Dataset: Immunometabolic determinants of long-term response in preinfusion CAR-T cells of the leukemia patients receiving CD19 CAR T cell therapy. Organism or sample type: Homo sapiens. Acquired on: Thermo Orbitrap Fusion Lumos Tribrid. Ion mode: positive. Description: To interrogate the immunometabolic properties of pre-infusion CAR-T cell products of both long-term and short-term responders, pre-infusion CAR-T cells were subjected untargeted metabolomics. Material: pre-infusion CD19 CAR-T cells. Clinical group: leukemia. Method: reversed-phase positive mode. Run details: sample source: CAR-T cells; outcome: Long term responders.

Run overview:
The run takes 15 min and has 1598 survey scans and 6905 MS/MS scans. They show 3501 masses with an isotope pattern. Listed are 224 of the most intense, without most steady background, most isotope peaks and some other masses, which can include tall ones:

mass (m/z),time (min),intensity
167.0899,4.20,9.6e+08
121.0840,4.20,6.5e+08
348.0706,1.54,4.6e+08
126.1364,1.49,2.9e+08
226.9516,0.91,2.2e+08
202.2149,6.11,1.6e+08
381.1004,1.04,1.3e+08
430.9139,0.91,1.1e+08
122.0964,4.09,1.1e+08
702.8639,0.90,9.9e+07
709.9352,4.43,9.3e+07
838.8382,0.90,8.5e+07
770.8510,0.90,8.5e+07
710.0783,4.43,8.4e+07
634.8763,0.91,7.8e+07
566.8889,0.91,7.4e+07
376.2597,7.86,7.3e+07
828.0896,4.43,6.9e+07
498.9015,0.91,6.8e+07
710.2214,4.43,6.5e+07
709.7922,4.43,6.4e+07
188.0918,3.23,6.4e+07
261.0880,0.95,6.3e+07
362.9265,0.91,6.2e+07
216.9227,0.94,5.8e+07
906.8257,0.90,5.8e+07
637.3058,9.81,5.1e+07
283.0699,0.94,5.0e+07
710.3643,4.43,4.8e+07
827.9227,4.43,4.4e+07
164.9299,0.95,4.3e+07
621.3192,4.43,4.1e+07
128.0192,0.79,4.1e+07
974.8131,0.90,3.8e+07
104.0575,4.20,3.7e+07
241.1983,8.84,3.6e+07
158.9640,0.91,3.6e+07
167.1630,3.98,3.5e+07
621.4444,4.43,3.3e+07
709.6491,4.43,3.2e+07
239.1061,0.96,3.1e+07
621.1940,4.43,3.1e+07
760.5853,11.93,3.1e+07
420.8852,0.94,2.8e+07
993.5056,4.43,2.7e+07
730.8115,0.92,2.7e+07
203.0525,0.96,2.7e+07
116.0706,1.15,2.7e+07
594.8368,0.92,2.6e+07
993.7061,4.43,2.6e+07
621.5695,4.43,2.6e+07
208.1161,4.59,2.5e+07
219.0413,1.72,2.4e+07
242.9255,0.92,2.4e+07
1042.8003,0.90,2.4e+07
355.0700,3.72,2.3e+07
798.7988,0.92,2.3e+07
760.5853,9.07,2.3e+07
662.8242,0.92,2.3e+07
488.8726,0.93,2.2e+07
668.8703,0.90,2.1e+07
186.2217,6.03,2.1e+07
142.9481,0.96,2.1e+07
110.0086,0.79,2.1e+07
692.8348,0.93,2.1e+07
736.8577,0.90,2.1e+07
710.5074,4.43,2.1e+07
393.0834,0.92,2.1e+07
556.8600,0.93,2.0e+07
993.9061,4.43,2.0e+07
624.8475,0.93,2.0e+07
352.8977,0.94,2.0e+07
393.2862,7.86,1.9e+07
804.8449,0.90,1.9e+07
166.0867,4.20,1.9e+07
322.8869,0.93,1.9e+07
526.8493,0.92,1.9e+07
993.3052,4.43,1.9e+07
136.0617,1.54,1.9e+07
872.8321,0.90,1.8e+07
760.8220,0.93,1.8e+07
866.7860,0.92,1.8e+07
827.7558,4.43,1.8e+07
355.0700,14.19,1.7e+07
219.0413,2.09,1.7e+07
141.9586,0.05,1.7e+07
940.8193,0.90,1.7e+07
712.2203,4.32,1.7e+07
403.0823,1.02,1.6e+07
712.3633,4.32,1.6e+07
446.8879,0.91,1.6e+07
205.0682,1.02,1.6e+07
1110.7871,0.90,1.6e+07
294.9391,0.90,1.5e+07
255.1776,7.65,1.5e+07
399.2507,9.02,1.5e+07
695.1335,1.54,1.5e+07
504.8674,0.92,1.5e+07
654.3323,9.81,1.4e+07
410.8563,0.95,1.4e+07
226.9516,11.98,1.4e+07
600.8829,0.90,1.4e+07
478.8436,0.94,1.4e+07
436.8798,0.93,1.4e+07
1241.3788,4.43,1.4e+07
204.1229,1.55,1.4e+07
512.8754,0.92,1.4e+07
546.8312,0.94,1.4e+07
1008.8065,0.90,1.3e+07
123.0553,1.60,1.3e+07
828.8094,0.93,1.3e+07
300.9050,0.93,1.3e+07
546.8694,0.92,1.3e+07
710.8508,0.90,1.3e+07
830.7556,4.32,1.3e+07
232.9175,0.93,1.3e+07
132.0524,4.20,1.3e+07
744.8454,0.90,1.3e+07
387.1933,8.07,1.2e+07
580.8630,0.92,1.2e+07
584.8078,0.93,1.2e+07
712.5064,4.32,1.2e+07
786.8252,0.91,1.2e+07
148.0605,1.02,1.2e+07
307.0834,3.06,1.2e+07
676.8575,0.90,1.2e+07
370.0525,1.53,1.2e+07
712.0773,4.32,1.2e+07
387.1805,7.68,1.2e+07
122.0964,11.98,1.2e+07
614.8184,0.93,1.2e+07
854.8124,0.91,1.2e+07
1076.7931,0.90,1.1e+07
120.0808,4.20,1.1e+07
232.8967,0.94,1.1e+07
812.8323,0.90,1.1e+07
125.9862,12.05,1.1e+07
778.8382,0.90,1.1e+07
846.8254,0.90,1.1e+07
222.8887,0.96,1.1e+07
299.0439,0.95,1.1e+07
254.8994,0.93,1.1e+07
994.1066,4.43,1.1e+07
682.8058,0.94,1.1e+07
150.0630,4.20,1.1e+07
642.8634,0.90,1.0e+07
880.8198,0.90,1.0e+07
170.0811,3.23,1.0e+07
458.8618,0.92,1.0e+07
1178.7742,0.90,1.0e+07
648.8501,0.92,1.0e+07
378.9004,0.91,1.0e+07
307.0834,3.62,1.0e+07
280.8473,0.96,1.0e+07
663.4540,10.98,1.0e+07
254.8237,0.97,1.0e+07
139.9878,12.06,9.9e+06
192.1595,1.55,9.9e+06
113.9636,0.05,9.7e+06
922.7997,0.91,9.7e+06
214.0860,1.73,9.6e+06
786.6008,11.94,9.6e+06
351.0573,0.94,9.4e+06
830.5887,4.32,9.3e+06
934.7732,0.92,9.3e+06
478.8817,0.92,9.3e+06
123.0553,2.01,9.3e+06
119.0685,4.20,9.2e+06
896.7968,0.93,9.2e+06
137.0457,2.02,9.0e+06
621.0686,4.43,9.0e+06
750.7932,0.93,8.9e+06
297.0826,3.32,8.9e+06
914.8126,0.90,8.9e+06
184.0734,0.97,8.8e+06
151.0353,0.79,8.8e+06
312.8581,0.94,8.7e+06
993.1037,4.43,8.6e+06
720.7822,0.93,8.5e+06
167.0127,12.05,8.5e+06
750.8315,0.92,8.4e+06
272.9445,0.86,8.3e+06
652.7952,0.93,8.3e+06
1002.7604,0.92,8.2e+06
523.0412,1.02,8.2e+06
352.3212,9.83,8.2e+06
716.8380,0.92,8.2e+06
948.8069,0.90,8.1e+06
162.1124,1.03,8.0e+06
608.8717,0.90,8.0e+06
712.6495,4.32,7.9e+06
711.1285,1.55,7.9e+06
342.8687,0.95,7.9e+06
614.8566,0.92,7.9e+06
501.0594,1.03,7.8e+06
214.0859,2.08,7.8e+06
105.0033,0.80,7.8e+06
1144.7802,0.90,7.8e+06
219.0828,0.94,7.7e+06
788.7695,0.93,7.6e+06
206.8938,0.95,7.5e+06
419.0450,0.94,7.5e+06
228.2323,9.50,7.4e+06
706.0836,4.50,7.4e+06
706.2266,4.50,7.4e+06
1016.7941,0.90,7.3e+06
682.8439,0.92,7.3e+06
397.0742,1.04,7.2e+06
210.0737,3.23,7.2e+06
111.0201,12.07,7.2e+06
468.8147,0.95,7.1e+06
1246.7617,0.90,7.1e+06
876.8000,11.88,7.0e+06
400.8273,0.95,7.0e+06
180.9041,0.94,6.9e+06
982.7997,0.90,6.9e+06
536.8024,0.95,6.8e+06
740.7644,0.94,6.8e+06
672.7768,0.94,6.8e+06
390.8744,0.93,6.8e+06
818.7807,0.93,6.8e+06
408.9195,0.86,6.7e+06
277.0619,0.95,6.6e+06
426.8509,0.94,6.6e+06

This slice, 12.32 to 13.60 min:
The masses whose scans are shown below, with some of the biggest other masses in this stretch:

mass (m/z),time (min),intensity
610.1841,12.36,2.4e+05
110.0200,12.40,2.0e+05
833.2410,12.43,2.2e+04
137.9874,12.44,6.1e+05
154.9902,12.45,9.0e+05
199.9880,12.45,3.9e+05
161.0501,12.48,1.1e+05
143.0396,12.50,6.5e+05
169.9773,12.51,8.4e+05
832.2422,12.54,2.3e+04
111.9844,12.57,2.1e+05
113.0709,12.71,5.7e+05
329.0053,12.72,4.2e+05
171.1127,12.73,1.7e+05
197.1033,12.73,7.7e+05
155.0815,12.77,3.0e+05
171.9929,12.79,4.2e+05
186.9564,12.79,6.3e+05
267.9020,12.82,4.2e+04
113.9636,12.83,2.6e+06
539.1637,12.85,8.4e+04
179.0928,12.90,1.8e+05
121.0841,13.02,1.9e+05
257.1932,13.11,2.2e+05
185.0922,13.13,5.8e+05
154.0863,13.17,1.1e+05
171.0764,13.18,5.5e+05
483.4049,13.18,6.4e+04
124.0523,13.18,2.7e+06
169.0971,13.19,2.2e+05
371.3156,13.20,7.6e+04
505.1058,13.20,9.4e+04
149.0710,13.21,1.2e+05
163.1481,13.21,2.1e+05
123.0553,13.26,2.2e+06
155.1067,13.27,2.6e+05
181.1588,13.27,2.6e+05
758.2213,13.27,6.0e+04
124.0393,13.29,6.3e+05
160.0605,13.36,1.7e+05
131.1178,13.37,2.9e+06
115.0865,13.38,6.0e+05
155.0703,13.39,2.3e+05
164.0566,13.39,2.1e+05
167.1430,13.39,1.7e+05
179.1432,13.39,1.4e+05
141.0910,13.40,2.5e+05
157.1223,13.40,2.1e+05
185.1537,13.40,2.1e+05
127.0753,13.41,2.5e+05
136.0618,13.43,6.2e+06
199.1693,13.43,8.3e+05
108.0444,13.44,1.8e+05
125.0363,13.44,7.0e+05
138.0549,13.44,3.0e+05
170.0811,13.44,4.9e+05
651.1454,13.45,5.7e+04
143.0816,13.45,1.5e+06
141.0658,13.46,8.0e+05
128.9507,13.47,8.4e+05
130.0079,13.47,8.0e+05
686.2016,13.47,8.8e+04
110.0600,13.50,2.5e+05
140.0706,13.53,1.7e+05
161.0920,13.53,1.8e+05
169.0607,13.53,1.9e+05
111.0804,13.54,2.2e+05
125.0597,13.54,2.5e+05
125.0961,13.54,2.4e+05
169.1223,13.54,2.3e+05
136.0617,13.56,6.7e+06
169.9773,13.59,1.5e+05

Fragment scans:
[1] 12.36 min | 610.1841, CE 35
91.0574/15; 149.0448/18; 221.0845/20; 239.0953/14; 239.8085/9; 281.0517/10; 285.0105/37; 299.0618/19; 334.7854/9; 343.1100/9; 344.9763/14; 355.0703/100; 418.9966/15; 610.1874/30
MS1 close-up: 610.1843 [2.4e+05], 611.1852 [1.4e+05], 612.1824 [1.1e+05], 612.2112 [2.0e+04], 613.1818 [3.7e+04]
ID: Reads as siloxane background ion. Confidence 0.95.

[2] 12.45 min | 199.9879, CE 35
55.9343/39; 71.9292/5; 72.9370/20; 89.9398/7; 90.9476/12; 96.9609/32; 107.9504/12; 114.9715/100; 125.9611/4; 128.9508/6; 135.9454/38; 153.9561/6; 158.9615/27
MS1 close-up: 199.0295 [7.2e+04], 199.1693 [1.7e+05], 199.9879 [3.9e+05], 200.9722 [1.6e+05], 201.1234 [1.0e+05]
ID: Reads as inorganic or metal-containing ion. Confidence 0.80.

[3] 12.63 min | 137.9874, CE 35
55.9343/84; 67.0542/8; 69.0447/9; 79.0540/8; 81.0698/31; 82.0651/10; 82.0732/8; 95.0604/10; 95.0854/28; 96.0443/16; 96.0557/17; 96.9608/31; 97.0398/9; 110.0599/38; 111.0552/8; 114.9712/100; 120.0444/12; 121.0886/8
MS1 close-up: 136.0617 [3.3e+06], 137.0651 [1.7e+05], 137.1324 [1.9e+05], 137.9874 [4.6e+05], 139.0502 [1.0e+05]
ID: Unknown.

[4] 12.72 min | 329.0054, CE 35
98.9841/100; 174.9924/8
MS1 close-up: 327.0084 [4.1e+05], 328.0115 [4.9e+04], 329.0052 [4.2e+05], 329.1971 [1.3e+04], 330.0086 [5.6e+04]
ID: Tentative composition C9H19Cl3O4P+. The selected precursor is its M+2 isotope peak. Confidence 0.78.

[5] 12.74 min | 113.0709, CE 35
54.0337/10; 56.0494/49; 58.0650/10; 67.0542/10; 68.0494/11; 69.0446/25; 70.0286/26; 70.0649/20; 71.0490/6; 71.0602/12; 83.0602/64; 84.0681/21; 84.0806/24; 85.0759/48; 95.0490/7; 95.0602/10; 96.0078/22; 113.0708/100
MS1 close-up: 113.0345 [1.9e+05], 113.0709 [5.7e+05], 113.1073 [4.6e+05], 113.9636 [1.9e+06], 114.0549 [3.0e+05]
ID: Ion C5H9N2O+, likely [M+H]+ of C5H8N2O; structure open. Confidence 0.75. The spectrum may be mixed.
Annotated peaks:
113.0708: precursor
95.0602: C5H7N2+ loss of H2O
85.0759: C4H9N2+ loss of CO
83.0602: C4H7N2+ loss of CH2O
71.0602: C3H7N2+ loss of C2H2O
70.0649: C4H8N+ loss of HNCO
70.0286: C3H4NO+ loss of C2H5N
69.0446: C3H5N2+ loss of C2H4O
68.0494: C4H6N+ loss of CH3NO
58.0650: C3H8N+ loss of C2HNO
56.0494: C3H6N+ loss of C2H3NO
54.0337: C3H4N+ loss of C2H5NO
Structure candidates for C5H8N2O [M+H]+, most likely first:
0.05 C1CNC(C2CO2)=N1 (in silico)
0.04 3-methyl-2H-imidazole-1-carbaldehyde, CN1C=CN(C=O)C1
0.04 2-methyl-1,3-dihydroimidazole-2-carbaldehyde, CC1(C=O)NC=CN1
0.04 3-methyl-1,2-dihydroimidazole-2-carbaldehyde, CN1C=CNC1C=O
0.83 none of these

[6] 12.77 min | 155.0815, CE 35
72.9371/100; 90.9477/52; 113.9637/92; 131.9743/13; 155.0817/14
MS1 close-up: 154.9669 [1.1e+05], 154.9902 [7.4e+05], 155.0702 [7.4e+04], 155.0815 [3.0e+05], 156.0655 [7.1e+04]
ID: The ion is C7H11N2O2+. Much of the strong signal is not assigned to this ion. The spectrum may be mixed.

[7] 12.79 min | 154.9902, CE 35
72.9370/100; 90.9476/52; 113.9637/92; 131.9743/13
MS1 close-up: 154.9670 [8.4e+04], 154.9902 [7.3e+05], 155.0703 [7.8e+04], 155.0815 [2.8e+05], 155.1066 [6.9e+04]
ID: Reads as inorganic or metal-containing ion. Confidence 0.80.

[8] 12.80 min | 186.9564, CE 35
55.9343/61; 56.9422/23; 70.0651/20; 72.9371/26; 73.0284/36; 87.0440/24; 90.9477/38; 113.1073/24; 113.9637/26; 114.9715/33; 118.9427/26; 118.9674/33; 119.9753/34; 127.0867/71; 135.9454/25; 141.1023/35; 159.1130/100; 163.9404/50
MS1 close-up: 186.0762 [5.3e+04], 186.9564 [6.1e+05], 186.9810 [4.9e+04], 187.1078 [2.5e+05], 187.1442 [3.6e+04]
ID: Reads as inorganic or metal-containing ion. Confidence 0.80.

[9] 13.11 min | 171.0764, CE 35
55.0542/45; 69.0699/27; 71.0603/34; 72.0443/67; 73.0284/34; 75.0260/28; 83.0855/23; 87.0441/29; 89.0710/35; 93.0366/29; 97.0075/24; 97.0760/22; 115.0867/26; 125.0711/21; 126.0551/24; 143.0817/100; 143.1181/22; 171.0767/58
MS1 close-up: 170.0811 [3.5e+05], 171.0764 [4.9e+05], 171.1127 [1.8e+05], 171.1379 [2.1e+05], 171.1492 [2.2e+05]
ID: Tentative composition C7H11N2O3+. The call may need more than this one scan. Confidence 0.84. The spectrum may be mixed.
Annotated peaks:
171.0767: precursor
143.0817: C6H11N2O2+ loss of CO
126.0551: C6H8NO2+ loss of CH3NO
125.0711: C6H9N2O+ loss of CH2O2
115.0867: C5H11N2O+ loss of C2O2
97.0760: C5H9N2+ loss of C2H2O3
89.0710: C3H9N2O+ loss of C4H2O2
87.0441: C4H7O2+ loss of C3H4N2O
83.0855: C6H11+ loss of CN2O3
73.0284: C3H5O2+ loss of C4H6N2O
72.0443: C3H6NO+ loss of C4H5NO2
71.0603: C3H7N2+
69.0699: C5H9+
55.0542: C4H7+

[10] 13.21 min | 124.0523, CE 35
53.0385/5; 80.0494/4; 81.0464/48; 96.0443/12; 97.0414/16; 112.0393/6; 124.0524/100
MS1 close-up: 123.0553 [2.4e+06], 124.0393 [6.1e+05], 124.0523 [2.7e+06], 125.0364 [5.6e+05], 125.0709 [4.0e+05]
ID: Tentative formulas, best first: C3H11NO2P+, score 0.16. Losses from the precursor: HCN to 97.0414, HNCO to 81.0464. Small ions: 96.0443 C5H6NO+, 80.0494 C5H6N+, 53.0385 C4H5+.

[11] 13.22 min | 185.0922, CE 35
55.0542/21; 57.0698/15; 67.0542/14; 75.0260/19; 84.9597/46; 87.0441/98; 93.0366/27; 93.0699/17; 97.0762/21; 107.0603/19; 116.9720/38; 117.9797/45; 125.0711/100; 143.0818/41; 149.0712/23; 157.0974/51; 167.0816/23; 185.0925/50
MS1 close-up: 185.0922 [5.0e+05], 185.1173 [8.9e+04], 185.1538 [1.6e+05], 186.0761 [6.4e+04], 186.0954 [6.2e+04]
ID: Tentative composition C8H13N2O3+. Confidence 0.83. The spectrum may be mixed.
Annotated peaks:
185.0925: precursor
167.0816: C8H11N2O2+ loss of H2O
157.0974: C7H13N2O2+ loss of CO
149.0712: C8H9N2O+ loss of 2 H2O
143.0818: C6H11N2O2+ loss of C2H2O
125.0711: C6H9N2O+ loss of C2H4O2
107.0603: C6H7N2+ loss of C2H6O3
97.0762: C5H9N2+ loss of C3H4O3
93.0699: C7H9+ loss of CH4N2O3
87.0441: C4H7O2+ loss of C4H6N2O
67.0542: C5H7+
57.0698: C4H9+
55.0542: C4H7+

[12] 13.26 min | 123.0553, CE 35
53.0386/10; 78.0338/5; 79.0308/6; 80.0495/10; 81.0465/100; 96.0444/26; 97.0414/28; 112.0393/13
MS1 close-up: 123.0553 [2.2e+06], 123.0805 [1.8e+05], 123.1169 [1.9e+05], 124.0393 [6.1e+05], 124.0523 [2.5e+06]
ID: The ion is C6H7N2O+. Much of the strong signal is not assigned to this ion.

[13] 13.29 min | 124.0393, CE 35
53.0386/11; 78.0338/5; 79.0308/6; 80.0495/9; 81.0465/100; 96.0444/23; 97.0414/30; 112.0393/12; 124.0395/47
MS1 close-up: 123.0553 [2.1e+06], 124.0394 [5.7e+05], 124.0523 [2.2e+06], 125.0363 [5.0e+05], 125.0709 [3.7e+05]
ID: Ion C6H6NO2+, likely [M+H]+ of C6H5NO2; structure open. The spectrum may be mixed.

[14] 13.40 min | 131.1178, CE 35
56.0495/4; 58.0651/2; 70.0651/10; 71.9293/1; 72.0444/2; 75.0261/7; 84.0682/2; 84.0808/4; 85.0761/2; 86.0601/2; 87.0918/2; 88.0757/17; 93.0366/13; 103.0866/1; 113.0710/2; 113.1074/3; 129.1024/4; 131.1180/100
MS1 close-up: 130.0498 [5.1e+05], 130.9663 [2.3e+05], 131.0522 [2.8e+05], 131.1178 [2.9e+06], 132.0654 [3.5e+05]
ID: The ion is C6H15N2O+. Confidence 1.00. Likely class: Diazinanes. Possibly formed in the source.
Annotated peaks:
131.1180: precursor
113.1074: C6H13N2+ loss of H2O
103.0866: C4H11N2O+ loss of C2H4
88.0757: C4H10NO+ loss of C2H5N
87.0918: C4H11N2+ loss of C2H4O
86.0601: C4H8NO+ loss of C2H7N
85.0761: C4H9N2+ loss of C2H6O
84.0808: C5H10N+ loss of CH5NO
72.0444: C3H6NO+ loss of C3H9N
70.0651: C4H8N+ loss of C2H7NO
58.0651: C3H8N+ loss of C3H7NO
56.0495: C3H6N+ loss of C3H9NO

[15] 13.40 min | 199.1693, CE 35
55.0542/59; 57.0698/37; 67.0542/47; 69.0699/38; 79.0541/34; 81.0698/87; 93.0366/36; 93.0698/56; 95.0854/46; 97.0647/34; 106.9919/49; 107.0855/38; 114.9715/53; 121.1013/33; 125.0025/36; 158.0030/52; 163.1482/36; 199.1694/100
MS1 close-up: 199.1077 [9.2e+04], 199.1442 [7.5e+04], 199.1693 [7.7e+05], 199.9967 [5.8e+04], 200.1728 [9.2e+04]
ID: The ion is C12H23O2+. Confidence 1.00.
Annotated peaks:
199.1694: precursor
163.1482: C12H19+ loss of 2 H2O
121.1013: C9H13+
107.0855: C8H11+
97.0647: C6H9O+
95.0854: C7H11+
93.0698: C7H9+
81.0698: C6H9+
79.0541: C6H7+
69.0699: C5H9+
67.0542: C5H7+
57.0698: C4H9+
55.0542: C4H7+

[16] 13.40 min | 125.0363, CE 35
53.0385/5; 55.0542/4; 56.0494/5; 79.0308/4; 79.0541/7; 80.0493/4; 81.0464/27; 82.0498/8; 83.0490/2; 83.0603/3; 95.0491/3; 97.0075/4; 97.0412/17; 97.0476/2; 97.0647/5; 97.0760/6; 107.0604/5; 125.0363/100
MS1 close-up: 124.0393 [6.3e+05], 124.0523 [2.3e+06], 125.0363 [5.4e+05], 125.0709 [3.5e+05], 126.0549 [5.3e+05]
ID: Losses from the precursor: CO to 97.0412, CO2 to 81.0464. Small ions: 53.0385 C4H5+. The spectrum may be mixed.

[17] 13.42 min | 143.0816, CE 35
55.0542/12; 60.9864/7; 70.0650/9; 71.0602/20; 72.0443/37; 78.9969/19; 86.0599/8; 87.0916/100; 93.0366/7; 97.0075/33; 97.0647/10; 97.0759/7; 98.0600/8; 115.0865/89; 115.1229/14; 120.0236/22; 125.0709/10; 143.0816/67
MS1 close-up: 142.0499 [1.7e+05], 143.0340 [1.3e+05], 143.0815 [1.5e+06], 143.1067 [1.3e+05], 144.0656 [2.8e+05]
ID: The ion is C6H11N2O2+. Confidence 0.98.
Annotated peaks:
143.0816: precursor
125.0709: C6H9N2O+ loss of H2O
115.0865: C5H11N2O+ loss of CO
98.0600: C5H8NO+ loss of CH3NO
97.0759: C5H9N2+ loss of CH2O2
87.0916: C4H11N2+ loss of C2O2
86.0599: C4H8NO+ loss of C2H3NO
72.0443: C3H6NO+ loss of C3H5NO
71.0602: C3H7N2+ loss of C3H4O2
70.0650: C4H8N+ loss of C2H3NO2
55.0542: C4H7+ loss of C2H4N2O2
Structure candidates for C6H10N2O2 [M+H]+, most likely first:
0.16 piperazine-1,4-dicarbaldehyde, O=CN1CCN(C=O)CC1
0.09 2-methyl-3-oxopiperazine-1-carbaldehyde, CC1C(=O)NCCN1C=O
0.04 Cyclo(-Ala-Ala), CC1NC(=O)C(C)NC1=O
0.71 none of these

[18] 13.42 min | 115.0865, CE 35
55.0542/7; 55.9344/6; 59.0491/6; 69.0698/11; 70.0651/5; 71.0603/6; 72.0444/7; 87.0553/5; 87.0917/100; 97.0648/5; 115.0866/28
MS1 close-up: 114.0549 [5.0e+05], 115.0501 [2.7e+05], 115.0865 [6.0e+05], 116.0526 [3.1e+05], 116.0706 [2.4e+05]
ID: Ion C5H11N2O+, likely [M+H]+ of C5H10N2O; structure open. Confidence 0.93.
Annotated peaks:
115.0866: precursor
87.0917: C4H11N2+ loss of CO
87.0553: C3H7N2O+ loss of C2H4
72.0444: C3H6NO+ loss of C2H5N
71.0603: C3H7N2+ loss of C2H4O
70.0651: C4H8N+ loss of CH3NO
59.0491: C3H7O+ loss of C2H4N2
55.0542: C4H7+ loss of CH4N2O
Structure candidates for C5H10N2O [M+H]+, most likely first:
0.11 1-piperazinecarboxaldehyde, O=CN1CCNCC1
0.89 none of these

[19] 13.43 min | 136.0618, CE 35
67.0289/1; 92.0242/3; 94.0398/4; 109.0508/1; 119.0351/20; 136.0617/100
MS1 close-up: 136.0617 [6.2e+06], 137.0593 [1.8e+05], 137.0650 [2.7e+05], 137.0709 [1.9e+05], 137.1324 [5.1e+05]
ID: [M+H]+ of Adenine (C5H5N5); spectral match. Nc1ncnc2[nH]cnc12. Class: Organoheterocyclic compounds / Imidazopyrimidines.
Annotated peaks:
136.0617: precursor
119.0351: C5H3N4+ loss of NH3
109.0508: C4H5N4+ loss of HCN
94.0398: C4H4N3+ loss of CH2N2
92.0242: C4H2N3+ loss of CH4N2
67.0289: C3H3N2+ loss of C2H3N3

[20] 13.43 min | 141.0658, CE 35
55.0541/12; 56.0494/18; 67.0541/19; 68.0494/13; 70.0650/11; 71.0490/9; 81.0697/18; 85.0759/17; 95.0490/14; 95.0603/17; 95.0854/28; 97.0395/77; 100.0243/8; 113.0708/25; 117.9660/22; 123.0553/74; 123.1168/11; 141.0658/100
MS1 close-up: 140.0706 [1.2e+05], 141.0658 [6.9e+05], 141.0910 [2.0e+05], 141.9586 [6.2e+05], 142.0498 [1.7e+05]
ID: The ion is C6H9N2O2+. Confidence 0.95.
Annotated peaks:
141.0658: precursor
123.0553: C6H7N2O+ loss of H2O
113.0708: C5H9N2O+ loss of CO
97.0395: C4H5N2O+ loss of C2H4O
95.0603: C5H7N2+ loss of CH2O2
85.0759: C4H9N2+ loss of C2O2
71.0490: C4H7O+ loss of C2H2N2O
70.0650: C4H8N+ loss of C2HNO2
68.0494: C4H6N+ loss of C2H3NO2
67.0541: C5H7+ loss of CH2N2O2
56.0494: C3H6N+ loss of C3H3NO2
55.0541: C4H7+ loss of C2H2N2O2

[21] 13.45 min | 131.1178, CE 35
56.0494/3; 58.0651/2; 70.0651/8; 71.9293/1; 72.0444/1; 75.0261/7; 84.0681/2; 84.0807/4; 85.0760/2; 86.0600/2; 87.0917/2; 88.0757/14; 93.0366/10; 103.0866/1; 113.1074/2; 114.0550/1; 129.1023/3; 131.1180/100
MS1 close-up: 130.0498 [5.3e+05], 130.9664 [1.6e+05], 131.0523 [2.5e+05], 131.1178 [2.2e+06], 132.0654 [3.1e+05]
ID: The ion is C6H15N2O+. Confidence 1.00. Likely class: Diazinanes. Possibly formed in the source.
Annotated peaks:
131.1180: precursor
113.1074: C6H13N2+ loss of H2O
103.0866: C4H11N2O+ loss of C2H4
88.0757: C4H10NO+ loss of C2H5N
87.0917: C4H11N2+ loss of C2H4O
86.0600: C4H8NO+ loss of C2H7N
85.0760: C4H9N2+ loss of C2H6O
84.0807: C5H10N+ loss of CH5NO
72.0444: C3H6NO+ loss of C3H9N
70.0651: C4H8N+ loss of C2H7NO
58.0651: C3H8N+ loss of C3H7NO
56.0494: C3H6N+ loss of C3H9NO

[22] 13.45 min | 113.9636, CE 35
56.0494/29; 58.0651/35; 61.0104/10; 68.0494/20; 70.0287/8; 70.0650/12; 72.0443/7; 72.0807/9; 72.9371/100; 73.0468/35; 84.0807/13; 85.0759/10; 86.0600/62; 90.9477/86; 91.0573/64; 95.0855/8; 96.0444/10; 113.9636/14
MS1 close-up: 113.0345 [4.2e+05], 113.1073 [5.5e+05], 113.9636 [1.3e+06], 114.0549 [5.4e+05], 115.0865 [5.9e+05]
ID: No confident match or formula.

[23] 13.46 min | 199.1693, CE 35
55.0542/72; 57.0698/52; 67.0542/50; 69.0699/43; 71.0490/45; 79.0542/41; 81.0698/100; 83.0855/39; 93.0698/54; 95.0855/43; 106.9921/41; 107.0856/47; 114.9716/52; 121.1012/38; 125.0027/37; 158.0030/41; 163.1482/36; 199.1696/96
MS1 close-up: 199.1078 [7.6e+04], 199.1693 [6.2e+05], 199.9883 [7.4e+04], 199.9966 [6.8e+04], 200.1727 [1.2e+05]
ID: The ion is C12H23O2+. Confidence 1.00.
Annotated peaks:
199.1696: precursor
163.1482: C12H19+ loss of 2 H2O
121.1012: C9H13+
107.0856: C8H11+
95.0855: C7H11+
93.0698: C7H9+
83.0855: C6H11+
81.0698: C6H9+
79.0542: C6H7+
71.0490: C4H7O+
69.0699: C5H9+
67.0542: C5H7+
57.0698: C4H9+
55.0542: C4H7+

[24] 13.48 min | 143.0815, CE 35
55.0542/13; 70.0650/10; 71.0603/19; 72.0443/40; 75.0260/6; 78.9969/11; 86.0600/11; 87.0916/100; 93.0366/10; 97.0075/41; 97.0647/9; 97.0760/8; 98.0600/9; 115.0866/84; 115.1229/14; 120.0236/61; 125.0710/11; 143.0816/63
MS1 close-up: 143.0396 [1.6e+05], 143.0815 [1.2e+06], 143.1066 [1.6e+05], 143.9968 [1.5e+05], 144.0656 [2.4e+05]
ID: The ion is C6H11N2O2+. Confidence 0.98.
Annotated peaks:
143.0816: precursor
125.0710: C6H9N2O+ loss of H2O
115.0866: C5H11N2O+ loss of CO
98.0600: C5H8NO+ loss of CH3NO
97.0760: C5H9N2+ loss of CH2O2
87.0916: C4H11N2+ loss of C2O2
86.0600: C4H8NO+ loss of C2H3NO
72.0443: C3H6NO+ loss of C3H5NO
71.0603: C3H7N2+ loss of C3H4O2
70.0650: C4H8N+ loss of C2H3NO2
55.0542: C4H7+ loss of C2H4N2O2
Structure candidates for C6H10N2O2 [M+H]+, most likely first:
0.16 piperazine-1,4-dicarbaldehyde, O=CN1CCN(C=O)CC1
0.09 2-methyl-3-oxopiperazine-1-carbaldehyde, CC1C(=O)NCCN1C=O
0.04 Cyclo(-Ala-Ala), CC1NC(=O)C(C)NC1=O
0.71 none of these

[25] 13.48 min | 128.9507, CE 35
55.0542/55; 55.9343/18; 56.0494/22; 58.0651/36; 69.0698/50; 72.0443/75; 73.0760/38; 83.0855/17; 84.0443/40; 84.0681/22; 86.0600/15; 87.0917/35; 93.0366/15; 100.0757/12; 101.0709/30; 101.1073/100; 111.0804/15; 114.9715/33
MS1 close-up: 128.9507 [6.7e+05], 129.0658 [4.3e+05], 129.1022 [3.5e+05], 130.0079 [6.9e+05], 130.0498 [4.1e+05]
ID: Tentative composition C2H3Cl2O2+. The call may need more than this one scan. Much of the strong signal is not assigned to this ion. The spectrum may be mixed.

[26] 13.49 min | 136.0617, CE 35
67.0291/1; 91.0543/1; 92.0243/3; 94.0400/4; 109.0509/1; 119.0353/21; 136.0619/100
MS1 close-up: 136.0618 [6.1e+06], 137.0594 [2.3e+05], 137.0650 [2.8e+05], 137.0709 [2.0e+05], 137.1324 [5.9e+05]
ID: [M+H]+ of Adenine (C5H5N5); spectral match. Nc1ncnc2[nH]cnc12. Belongs to Imidazopyrimidines.
Annotated peaks:
136.0619: precursor
119.0353: C5H3N4+ loss of NH3
109.0509: C4H5N4+ loss of HCN
94.0400: C4H4N3+ loss of CH2N2
92.0243: C4H2N3+ loss of CH4N2
67.0291: C3H3N2+ loss of C2H3N3

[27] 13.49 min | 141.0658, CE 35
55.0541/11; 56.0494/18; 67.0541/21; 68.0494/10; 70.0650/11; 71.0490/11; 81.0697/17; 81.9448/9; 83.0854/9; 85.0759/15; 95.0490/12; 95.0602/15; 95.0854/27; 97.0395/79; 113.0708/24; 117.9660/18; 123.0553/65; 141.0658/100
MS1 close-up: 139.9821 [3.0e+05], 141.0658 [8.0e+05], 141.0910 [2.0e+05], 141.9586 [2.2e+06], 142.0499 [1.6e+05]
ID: The ion is C6H9N2O2+. Confidence 0.95.
Annotated peaks:
141.0658: precursor
123.0553: C6H7N2O+ loss of H2O
113.0708: C5H9N2O+ loss of CO
97.0395: C4H5N2O+ loss of C2H4O
95.0602: C5H7N2+ loss of CH2O2
85.0759: C4H9N2+ loss of C2O2
71.0490: C4H7O+ loss of C2H2N2O
70.0650: C4H8N+ loss of C2HNO2
68.0494: C4H6N+ loss of C2H3NO2
67.0541: C5H7+ loss of CH2N2O2
56.0494: C3H6N+ loss of C3H3NO2
55.0541: C4H7+ loss of C2H2N2O2

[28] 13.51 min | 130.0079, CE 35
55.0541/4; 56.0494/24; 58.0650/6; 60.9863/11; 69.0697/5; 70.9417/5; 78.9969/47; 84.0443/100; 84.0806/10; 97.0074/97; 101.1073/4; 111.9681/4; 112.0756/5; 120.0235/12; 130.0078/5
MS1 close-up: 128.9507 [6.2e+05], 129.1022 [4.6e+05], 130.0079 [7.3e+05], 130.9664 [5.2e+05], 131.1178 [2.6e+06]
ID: No confident match or formula. The spectrum may be mixed.

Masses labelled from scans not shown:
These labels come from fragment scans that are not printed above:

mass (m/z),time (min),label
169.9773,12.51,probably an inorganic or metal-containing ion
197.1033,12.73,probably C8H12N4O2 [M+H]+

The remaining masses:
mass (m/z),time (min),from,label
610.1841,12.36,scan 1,probably a siloxane background ion
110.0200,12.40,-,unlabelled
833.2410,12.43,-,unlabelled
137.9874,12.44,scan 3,unlabelled
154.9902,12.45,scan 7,probably an inorganic or metal-containing ion
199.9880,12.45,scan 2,probably an inorganic or metal-containing ion
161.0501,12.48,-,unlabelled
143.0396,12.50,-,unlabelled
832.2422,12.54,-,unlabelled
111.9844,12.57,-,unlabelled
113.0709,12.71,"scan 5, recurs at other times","probably C5H8N2O [M+H]+ (the spectrum may be mixed) (perhaps background, or a peak's tail)"
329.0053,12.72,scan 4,perhaps an isotope peak of C9H19Cl3O4P+
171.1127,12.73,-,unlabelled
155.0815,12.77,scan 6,probably C7H11N2O2+ (the spectrum may be mixed)
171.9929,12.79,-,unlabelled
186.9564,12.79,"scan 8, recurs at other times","probably an inorganic or metal-containing ion (perhaps background, or a peak's tail)"
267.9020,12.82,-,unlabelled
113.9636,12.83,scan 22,unlabelled
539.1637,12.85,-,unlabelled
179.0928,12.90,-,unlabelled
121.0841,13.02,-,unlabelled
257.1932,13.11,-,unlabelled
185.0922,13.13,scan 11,tentatively C8H13N2O3+ (the spectrum may be mixed)
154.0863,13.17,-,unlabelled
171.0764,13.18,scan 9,tentatively C7H11N2O3+ (the spectrum may be mixed)
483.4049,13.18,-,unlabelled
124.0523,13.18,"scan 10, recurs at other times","unlabelled (perhaps background, or a peak's tail)"
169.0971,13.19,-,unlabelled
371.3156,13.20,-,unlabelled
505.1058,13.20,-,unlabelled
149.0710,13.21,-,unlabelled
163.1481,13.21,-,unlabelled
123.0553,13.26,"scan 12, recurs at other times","probably C6H7N2O+ (the spectrum may be mixed) (perhaps background, or a peak's tail)"
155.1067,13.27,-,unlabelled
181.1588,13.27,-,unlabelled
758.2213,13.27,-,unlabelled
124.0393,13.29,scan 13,probably C6H5NO2 [M+H]+ (the spectrum may be mixed)
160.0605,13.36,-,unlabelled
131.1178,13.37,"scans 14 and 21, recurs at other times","C6H15N2O+ (perhaps background, or a peak's tail)"
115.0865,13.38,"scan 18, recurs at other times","probably C5H10N2O [M+H]+ (perhaps background, or a peak's tail)"
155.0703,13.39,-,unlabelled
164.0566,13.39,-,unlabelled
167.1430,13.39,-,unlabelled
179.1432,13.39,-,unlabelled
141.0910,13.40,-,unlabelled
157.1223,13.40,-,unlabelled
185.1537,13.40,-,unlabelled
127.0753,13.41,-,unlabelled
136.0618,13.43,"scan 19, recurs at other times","putatively Adenine, C5H5N5 [M+H]+ (perhaps background, or a peak's tail)"
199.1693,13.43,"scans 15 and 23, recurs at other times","C12H23O2+ (perhaps background, or a peak's tail)"
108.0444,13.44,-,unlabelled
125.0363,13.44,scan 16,unlabelled
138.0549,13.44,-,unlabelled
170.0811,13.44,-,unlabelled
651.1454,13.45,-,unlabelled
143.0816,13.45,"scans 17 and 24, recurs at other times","C6H11N2O2+ (perhaps background, or a peak's tail)"
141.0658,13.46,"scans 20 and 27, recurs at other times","C6H9N2O2+ (perhaps background, or a peak's tail)"
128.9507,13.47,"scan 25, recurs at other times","tentatively C2H3Cl2O2+ (the spectrum may be mixed) (perhaps background, or a peak's tail)"
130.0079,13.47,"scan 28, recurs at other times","unlabelled (perhaps background, or a peak's tail)"
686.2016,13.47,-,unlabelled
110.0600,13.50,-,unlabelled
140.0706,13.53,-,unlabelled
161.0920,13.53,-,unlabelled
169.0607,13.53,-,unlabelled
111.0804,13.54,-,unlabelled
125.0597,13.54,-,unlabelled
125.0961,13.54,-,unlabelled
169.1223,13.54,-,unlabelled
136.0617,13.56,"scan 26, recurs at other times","putatively Adenine, C5H5N5 [M+H]+ (perhaps background, or a peak's tail)"
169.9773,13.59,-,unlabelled